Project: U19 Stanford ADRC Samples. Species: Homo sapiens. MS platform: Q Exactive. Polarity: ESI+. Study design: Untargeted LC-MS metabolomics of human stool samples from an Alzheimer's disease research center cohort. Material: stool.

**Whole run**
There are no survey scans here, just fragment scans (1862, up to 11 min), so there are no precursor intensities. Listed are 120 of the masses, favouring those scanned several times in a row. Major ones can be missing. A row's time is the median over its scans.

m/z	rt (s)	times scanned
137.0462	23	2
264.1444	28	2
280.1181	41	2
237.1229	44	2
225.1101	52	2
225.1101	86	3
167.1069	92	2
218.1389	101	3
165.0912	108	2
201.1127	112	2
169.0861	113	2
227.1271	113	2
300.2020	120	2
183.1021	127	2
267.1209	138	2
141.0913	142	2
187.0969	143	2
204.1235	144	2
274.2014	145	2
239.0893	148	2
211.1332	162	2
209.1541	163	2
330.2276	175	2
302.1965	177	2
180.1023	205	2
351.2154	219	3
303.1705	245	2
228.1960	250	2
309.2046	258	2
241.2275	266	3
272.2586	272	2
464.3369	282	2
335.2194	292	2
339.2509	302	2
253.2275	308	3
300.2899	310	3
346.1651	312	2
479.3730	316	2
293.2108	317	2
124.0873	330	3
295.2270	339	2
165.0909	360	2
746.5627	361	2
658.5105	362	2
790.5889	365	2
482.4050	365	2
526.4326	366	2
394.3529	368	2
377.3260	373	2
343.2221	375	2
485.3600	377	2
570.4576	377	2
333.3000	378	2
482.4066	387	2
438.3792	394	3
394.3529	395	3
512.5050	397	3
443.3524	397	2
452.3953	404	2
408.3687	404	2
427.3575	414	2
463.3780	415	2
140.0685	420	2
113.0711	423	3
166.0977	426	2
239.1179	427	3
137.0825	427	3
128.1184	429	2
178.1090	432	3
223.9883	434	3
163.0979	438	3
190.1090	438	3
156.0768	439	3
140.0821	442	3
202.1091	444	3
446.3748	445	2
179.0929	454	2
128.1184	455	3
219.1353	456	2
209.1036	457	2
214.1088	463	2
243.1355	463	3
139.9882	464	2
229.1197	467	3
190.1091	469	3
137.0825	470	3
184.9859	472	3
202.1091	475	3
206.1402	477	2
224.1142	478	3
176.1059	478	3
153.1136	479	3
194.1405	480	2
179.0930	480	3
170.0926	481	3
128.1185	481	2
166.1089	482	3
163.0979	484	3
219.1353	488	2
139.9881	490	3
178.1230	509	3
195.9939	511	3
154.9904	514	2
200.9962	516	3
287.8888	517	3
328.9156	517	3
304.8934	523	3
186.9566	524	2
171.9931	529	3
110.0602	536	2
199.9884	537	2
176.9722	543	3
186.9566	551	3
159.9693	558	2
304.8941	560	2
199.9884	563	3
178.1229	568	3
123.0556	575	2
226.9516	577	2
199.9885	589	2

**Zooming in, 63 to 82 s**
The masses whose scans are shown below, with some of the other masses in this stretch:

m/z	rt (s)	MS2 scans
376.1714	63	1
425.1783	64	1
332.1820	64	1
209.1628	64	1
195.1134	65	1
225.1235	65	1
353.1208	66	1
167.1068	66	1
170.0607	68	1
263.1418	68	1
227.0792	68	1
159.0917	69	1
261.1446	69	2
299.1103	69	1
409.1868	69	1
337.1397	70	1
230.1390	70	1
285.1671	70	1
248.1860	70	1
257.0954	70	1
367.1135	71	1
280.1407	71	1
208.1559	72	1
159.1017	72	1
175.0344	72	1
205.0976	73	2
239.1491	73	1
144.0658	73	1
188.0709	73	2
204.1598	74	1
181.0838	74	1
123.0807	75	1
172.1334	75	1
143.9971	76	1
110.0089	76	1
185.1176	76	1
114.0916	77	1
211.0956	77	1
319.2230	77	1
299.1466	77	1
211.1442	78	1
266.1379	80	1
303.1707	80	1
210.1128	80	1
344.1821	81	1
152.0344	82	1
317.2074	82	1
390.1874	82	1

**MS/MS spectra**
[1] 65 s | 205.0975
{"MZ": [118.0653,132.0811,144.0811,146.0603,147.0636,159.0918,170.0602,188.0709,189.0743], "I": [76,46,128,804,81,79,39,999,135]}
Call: C11H12N2O2, seen as [M+H]+. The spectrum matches Tryptophan, NC(Cc1c[nH]c2ccccc12)C(=O)O (MSI level 2). The isomer O=C(O)CNCc1c[nH]c2ccccc12 fits about as well.
Peak formulas, by exact mass: m/z 188.0709 C11H10NO2+; m/z 170.0602 C11H8NO+; m/z 159.0918 C10H11N2+; m/z 146.0603 C9H8NO+; m/z 144.0811 C10H10N+; m/z 132.0811 C9H10N+; m/z 118.0653 C8H8N+

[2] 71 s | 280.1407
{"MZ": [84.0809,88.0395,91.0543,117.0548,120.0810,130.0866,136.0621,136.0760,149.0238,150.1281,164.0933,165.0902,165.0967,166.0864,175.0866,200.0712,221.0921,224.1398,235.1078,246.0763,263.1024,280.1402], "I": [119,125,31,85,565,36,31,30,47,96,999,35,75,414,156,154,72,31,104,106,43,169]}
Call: [M+H]+ of C12H17N5O3; probably N6-Ethyl-deoxyadenosine, CCNc1ncnc2c1ncn2C1CC(O)C(CO)O1 or a near isomer. A better scan would help confirm this. Estimated probability 0.71.
Peak formulas, by exact mass: m/z 280.1402 precursor; m/z 221.0921 C11H13N2O3+; m/z 175.0866 C10H11N2O+; m/z 166.0864 C9H12NO2+; m/z 164.0933 C7H10N5+; m/z 150.1281 C10H16N+; m/z 149.0238 C8H5O3+; m/z 120.0810 C8H10N+; m/z 117.0548 C5H9O3+; m/z 88.0395 C3H6NO2+; m/z 84.0809 C5H10N+
Structure candidates for C12H17N5O3 [M+H]+, most likely first: N6-Ethyl-deoxyadenosine, CCNc1ncnc2c1ncn2C1CC(O)C(CO)O1: 0.47; none of these: 0.53

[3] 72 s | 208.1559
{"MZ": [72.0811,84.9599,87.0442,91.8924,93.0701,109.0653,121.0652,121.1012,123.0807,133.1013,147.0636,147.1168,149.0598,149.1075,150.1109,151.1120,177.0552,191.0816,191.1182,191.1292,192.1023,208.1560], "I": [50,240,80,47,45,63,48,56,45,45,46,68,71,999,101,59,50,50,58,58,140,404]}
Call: Ion C10H18N5+, likely [M+H]+ of C10H17N5; structure open. A better scan would help confirm this. Estimated probability 0.78.
Peak formulas, by exact mass: m/z 208.1560 precursor; m/z 191.1292 C10H15N4+; m/z 149.1075 C9H13N2+; m/z 93.0701 C7H9+; m/z 72.0811 C4H10N+
Structure candidates for C10H17N5 [M+H]+, most likely first: 2-[4-(pyridin-2-ylamino)butyl]guanidine, NC(N)=NCCCCNc1ccccn1: 0.14; none of these: 0.86

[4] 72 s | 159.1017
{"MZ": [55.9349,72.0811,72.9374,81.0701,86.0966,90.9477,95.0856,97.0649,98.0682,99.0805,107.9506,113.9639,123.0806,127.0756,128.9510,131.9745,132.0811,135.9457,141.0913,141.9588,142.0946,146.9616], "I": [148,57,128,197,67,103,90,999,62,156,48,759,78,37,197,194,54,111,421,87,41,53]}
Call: Ion C8H15O3+, likely [M+H]+ of C8H14O3; structure open. Estimated probability 0.95.
Peak formulas, by exact mass: m/z 141.0913 C8H13O2+; m/z 123.0806 C8H11O+; m/z 99.0805 C6H11O+; m/z 97.0649 C6H9O+; m/z 95.0856 C7H11+; m/z 81.0701 C6H9+

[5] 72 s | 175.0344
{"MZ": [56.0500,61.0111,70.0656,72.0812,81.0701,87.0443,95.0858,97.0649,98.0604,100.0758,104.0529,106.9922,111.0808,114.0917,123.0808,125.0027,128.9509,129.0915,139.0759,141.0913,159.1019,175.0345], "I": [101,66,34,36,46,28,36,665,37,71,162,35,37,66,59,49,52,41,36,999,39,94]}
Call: Formula: undetermined. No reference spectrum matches.

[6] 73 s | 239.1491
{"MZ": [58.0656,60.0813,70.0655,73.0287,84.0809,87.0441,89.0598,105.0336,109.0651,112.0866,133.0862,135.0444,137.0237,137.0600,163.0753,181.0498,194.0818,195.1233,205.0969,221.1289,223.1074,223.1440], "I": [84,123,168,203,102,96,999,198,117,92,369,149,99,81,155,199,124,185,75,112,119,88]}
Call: Low-mass fragments fit 133.0862 C6H13O3+, 112.0866 C5H10N3+, 89.0598 C4H9O2+, 84.0809 C5H10N+, 70.0655 C4H8N+, 60.0813 C3H10N+, 58.0656 C3H8N+. Formula: undetermined. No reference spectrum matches.

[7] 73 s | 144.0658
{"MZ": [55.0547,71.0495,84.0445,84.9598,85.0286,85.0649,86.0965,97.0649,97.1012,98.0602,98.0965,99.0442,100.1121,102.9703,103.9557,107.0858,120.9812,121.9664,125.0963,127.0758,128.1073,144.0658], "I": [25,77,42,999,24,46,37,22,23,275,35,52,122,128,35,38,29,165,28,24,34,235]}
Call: The ion is C6H10NO3+. This ion alone may not settle the call. Much of the strong signal is not assigned to this ion.

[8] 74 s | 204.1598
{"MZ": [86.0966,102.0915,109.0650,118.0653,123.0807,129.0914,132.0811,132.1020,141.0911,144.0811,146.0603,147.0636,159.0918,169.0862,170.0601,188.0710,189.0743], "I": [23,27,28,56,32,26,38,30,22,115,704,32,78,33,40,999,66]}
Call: Tentative composition C10H22NO3+. This ion alone may not settle the call. Much of the strong signal is not assigned to this ion.

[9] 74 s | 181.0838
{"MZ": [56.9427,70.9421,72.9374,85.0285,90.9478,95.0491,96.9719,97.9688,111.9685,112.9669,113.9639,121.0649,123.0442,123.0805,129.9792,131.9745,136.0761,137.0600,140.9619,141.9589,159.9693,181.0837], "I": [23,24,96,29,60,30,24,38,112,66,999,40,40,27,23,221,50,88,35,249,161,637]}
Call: Comes out with scan 4, and together they fit one molecule, C8H14O3, as [M+H]+ there and [M+Na]+ here. That would make the ion C8H14NaO3+.

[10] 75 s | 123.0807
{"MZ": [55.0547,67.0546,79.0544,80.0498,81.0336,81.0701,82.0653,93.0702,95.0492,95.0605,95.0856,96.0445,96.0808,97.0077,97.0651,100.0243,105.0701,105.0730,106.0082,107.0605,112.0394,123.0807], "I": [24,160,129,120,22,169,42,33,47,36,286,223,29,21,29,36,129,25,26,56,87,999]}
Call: The ion is C8H11O+. Estimated probability 0.99.
Peak formulas, by exact mass: m/z 123.0807 precursor; m/z 105.0701 C8H9+; m/z 97.0651 C6H9O+; m/z 95.0856 C7H11+; m/z 95.0492 C6H7O+; m/z 93.0702 C7H9+; m/z 81.0701 C6H9+; m/z 81.0336 C5H5O+; m/z 79.0544 C6H7+; m/z 67.0546 C5H7+; m/z 55.0547 C4H7+

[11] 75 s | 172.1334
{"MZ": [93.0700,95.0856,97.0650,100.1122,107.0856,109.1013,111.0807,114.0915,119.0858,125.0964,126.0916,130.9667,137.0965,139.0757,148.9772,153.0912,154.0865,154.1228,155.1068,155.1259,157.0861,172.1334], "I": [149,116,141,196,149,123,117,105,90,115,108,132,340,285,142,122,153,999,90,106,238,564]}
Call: Ion C9H18NO2+, likely [M+H]+ of C9H17NO2; structure open. Estimated probability 0.90.
Peak formulas, by exact mass: m/z 172.1334 precursor; m/z 155.1068 C9H15O2+; m/z 154.1228 C9H16NO+; m/z 137.0965 C9H13O+; m/z 126.0916 C7H12NO+; m/z 125.0964 C8H13O+; m/z 119.0858 C9H11+; m/z 114.0915 C6H12NO+; m/z 111.0807 C7H11O+; m/z 109.1013 C8H13+; m/z 107.0856 C8H11+; m/z 100.1122 C6H14N+; m/z 97.0650 C6H9O+; m/z 95.0856 C7H11+; m/z 93.0700 C7H9+
Structure candidates for C9H17NO2 [M+H]+, most likely first: gabapentin, NCC1(CC(=O)O)CCCCC1: 0.35; none of these: 0.65

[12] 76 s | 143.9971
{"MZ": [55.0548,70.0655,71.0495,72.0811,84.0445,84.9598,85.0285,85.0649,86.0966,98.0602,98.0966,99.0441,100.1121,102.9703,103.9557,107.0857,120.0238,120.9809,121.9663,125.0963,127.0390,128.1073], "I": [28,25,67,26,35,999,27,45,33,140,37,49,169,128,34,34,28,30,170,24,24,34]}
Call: Formula: undetermined. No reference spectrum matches.

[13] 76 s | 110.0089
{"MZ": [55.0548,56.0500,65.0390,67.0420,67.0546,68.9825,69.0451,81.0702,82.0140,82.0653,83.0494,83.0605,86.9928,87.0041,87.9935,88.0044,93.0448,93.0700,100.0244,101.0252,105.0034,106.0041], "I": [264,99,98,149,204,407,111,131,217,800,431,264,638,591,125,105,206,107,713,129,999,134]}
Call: Reads as magnesium adduct ion (MgC3H4NO2+). Estimated probability 0.79.

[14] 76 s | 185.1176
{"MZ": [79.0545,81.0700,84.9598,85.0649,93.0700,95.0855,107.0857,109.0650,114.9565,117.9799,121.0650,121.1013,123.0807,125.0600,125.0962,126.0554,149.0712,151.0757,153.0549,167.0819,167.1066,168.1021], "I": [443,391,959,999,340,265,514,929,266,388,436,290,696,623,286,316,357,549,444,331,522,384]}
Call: Mass differences fit H2O to 167.1066, C2H4O2 to 125.0962, CH2O2 + H2O to 121.1013. Low-mass fragments fit 126.0554 C6H8NO2+, 125.0962 C8H13O+, 125.0600 C7H9O2+, 123.0807 C8H11O+, 121.1013 C9H13+, 109.0650 C7H9O+, 107.0857 C8H11+, 95.0855 C7H11+, 93.0700 C7H9+, 85.0649 C5H9O+, 81.0700 C6H9+, 79.0545 C6H7+. Formula: undetermined. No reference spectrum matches.

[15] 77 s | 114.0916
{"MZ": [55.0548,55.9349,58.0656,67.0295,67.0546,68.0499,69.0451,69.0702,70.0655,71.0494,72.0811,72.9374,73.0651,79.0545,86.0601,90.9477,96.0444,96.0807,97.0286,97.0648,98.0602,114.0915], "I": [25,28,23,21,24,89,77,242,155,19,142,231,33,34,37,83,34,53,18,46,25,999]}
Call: Ion C6H12NO+, likely [M+H]+ of C6H11NO; structure open. Estimated probability 0.79.
Peak formulas, by exact mass: m/z 114.0915 precursor; m/z 98.0602 C5H8NO+; m/z 97.0648 C6H9O+; m/z 96.0807 C6H10N+; m/z 86.0601 C4H8NO+; m/z 79.0545 C6H7+; m/z 73.0651 C4H9O+; m/z 72.0811 C4H10N+; m/z 70.0655 C4H8N+; m/z 69.0702 C5H9+; m/z 68.0499 C4H6N+; m/z 67.0546 C5H7+; m/z 58.0656 C3H8N+; m/z 55.0548 C4H7+
Structure candidates for C6H11NO [M+H]+, most likely first: Caprolactam, OC1=NCCCCC1: 0.26; 3-iminohexan-2-one, CCCC(=N)C(C)=O: 0.05; none of these: 0.69

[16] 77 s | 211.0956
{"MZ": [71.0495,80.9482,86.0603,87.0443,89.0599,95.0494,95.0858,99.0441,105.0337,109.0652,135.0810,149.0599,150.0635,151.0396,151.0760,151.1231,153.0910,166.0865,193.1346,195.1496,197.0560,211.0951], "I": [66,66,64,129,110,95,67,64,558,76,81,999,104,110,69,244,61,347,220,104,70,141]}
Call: Low-mass fragments fit 151.0760 C9H11O2+, 135.0810 C9H11O+, 109.0652 C7H9O+, 99.0441 C5H7O2+, 95.0858 C7H11+, 95.0494 C6H7O+, 89.0599 C4H9O2+, 87.0443 C4H7O2+, 86.0603 C4H8NO+, 71.0495 C4H7O+. Formula: undetermined. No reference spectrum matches.

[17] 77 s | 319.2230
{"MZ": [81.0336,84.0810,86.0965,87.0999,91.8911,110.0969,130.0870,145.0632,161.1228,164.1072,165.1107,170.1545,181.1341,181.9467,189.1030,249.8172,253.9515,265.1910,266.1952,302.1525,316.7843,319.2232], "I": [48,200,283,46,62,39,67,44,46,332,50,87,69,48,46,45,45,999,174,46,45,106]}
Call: Mass differences fit 3 H2O to 265.1910. Low-mass fragments fit 170.1545 C10H20NO+, 130.0870 C6H12NO2+, 86.0965 C5H12N+, 84.0810 C5H10N+. Ranked ion formulas (unconfirmed): C15H31N2O5+, score 0.28. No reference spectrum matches.

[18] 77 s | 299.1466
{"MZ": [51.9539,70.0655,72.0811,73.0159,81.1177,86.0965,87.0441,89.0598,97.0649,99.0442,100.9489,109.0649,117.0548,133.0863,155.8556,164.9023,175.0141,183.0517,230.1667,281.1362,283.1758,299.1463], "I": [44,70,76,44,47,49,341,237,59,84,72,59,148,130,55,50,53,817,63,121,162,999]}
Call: Mass differences fit H2O to 281.1362. Low-mass fragments fit 133.0863 C6H13O3+, 117.0548 C5H9O3+, 109.0649 C7H9O+, 99.0442 C5H7O2+, 97.0649 C6H9O+, 89.0598 C4H9O2+, 87.0441 C4H7O2+, 86.0965 C5H12N+, 72.0811 C4H10N+, 70.0655 C4H8N+. Formula: undetermined. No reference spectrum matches.

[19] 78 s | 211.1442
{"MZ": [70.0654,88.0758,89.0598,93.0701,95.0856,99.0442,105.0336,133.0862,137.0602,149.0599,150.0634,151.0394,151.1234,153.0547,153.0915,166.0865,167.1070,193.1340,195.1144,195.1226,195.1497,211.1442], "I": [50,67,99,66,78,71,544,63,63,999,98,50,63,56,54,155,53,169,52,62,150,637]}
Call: Tentative composition C11H19N2O2+.

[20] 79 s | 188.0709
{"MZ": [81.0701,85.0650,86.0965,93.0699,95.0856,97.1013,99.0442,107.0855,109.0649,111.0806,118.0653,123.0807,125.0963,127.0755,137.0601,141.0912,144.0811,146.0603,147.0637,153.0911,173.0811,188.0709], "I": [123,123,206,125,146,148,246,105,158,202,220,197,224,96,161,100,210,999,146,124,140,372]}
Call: This mass peaks at the same time as that of scan 1, and the two masses fit one molecule, C11H12N2O2, as [M+H]+ there and [M+H-NH3]+ here. That would make the ion C11H10NO2+.

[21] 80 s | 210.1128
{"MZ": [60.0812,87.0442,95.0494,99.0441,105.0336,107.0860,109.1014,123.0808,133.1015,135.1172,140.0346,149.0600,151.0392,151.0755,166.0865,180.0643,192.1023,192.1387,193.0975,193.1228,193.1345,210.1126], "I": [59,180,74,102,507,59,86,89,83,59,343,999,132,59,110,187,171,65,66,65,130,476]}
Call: Ion C11H16NO3+, likely [M+H]+ of C11H15NO3; structure open. Estimated probability 0.74.
Peak formulas, by exact mass: m/z 210.1126 precursor; m/z 192.1023 C11H14NO2+; m/z 166.0865 C9H12NO2+; m/z 151.0755 C9H11O2+; m/z 151.0392 C8H7O3+; m/z 149.0600 C9H9O2+; m/z 140.0346 C6H6NO3+; m/z 135.1172 C10H15+; m/z 133.1015 C10H13+; m/z 123.0808 C8H11O+; m/z 109.1014 C8H13+; m/z 107.0860 C8H11+; m/z 105.0336 C7H5O+; m/z 99.0441 C5H7O2+; m/z 95.0494 C6H7O+; m/z 87.0442 C4H7O2+; m/z 60.0812 C3H10N+
Structure candidates for C11H15NO3 [M+H]+, most likely first: N,N-bis(2-hydroxyethyl)benzamide, O=C(c1ccccc1)N(CCO)CCO: 0.17; none of these: 0.83

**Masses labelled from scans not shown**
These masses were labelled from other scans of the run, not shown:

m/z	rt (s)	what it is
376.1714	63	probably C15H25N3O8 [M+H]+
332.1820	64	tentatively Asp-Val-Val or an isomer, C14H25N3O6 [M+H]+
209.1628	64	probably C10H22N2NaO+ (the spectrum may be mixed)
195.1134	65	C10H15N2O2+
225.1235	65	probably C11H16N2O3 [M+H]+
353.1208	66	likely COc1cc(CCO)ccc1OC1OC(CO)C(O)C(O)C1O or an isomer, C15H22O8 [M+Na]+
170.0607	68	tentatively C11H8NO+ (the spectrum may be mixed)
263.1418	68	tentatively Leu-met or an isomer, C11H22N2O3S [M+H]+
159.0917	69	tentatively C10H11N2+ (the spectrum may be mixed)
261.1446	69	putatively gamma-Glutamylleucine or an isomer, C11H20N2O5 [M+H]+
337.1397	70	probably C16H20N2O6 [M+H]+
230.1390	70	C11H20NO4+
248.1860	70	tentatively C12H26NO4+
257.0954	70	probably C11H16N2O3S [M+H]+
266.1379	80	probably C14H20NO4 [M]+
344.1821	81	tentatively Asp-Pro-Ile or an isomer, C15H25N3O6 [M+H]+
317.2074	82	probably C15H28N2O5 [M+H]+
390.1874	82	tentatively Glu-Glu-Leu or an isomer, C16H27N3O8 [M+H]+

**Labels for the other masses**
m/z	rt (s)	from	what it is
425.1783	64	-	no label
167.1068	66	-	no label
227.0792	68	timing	probably [M+Na]+ of the molecule that gives 205.0976 (putatively Tryptophan or an isomer)
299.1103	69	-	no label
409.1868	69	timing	probably [2M+H]+ of the molecule that gives 205.0976 (putatively Tryptophan or an isomer)
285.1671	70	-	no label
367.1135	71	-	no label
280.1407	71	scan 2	likely N6-Ethyl-deoxyadenosine or an isomer, C12H17N5O3 [M+H]+
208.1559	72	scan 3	probably C10H17N5 [M+H]+
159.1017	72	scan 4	probably C8H14O3 [M+H]+
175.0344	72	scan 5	no label
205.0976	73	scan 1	putatively Tryptophan or an isomer, C11H12N2O2 [M+H]+
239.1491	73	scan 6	no label
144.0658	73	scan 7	probably C6H10NO3+ (the spectrum may be mixed)
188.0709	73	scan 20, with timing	probably [M+H-NH3]+ of the molecule that gives 205.0976 (putatively Tryptophan or an isomer)
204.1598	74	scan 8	tentatively C10H22NO3+ (the spectrum may be mixed)
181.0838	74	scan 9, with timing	probably [M+Na]+ of the molecule that gives 159.1017 (C8H14O3)
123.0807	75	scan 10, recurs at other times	C8H11O+ (perhaps background, or a peak's tail)
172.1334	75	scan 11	probably C9H17NO2 [M+H]+
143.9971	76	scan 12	no label
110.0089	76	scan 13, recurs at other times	probably a magnesium adduct ion (perhaps background, or a peak's tail)
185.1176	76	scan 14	no label
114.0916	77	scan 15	probably C6H11NO [M+H]+
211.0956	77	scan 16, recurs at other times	no label (perhaps background, or a peak's tail)
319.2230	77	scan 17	no label
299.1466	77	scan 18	no label
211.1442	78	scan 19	tentatively C11H19N2O2+
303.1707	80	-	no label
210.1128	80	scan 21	probably C11H15NO3 [M+H]+
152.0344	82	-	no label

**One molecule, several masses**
- At 72 s, 2 masses probably come from one molecule, C8H14O3: 159.1017 [M+H]+ and 181.0838 [M+Na]+.
- At 73 s, 4 masses probably come from one molecule, putatively Tryptophan or an isomer (C11H12N2O2): 205.0976 [M+H]+, 227.0792 [M+Na]+, 409.1868 [2M+H]+ and 188.0709 [M+H-NH3]+.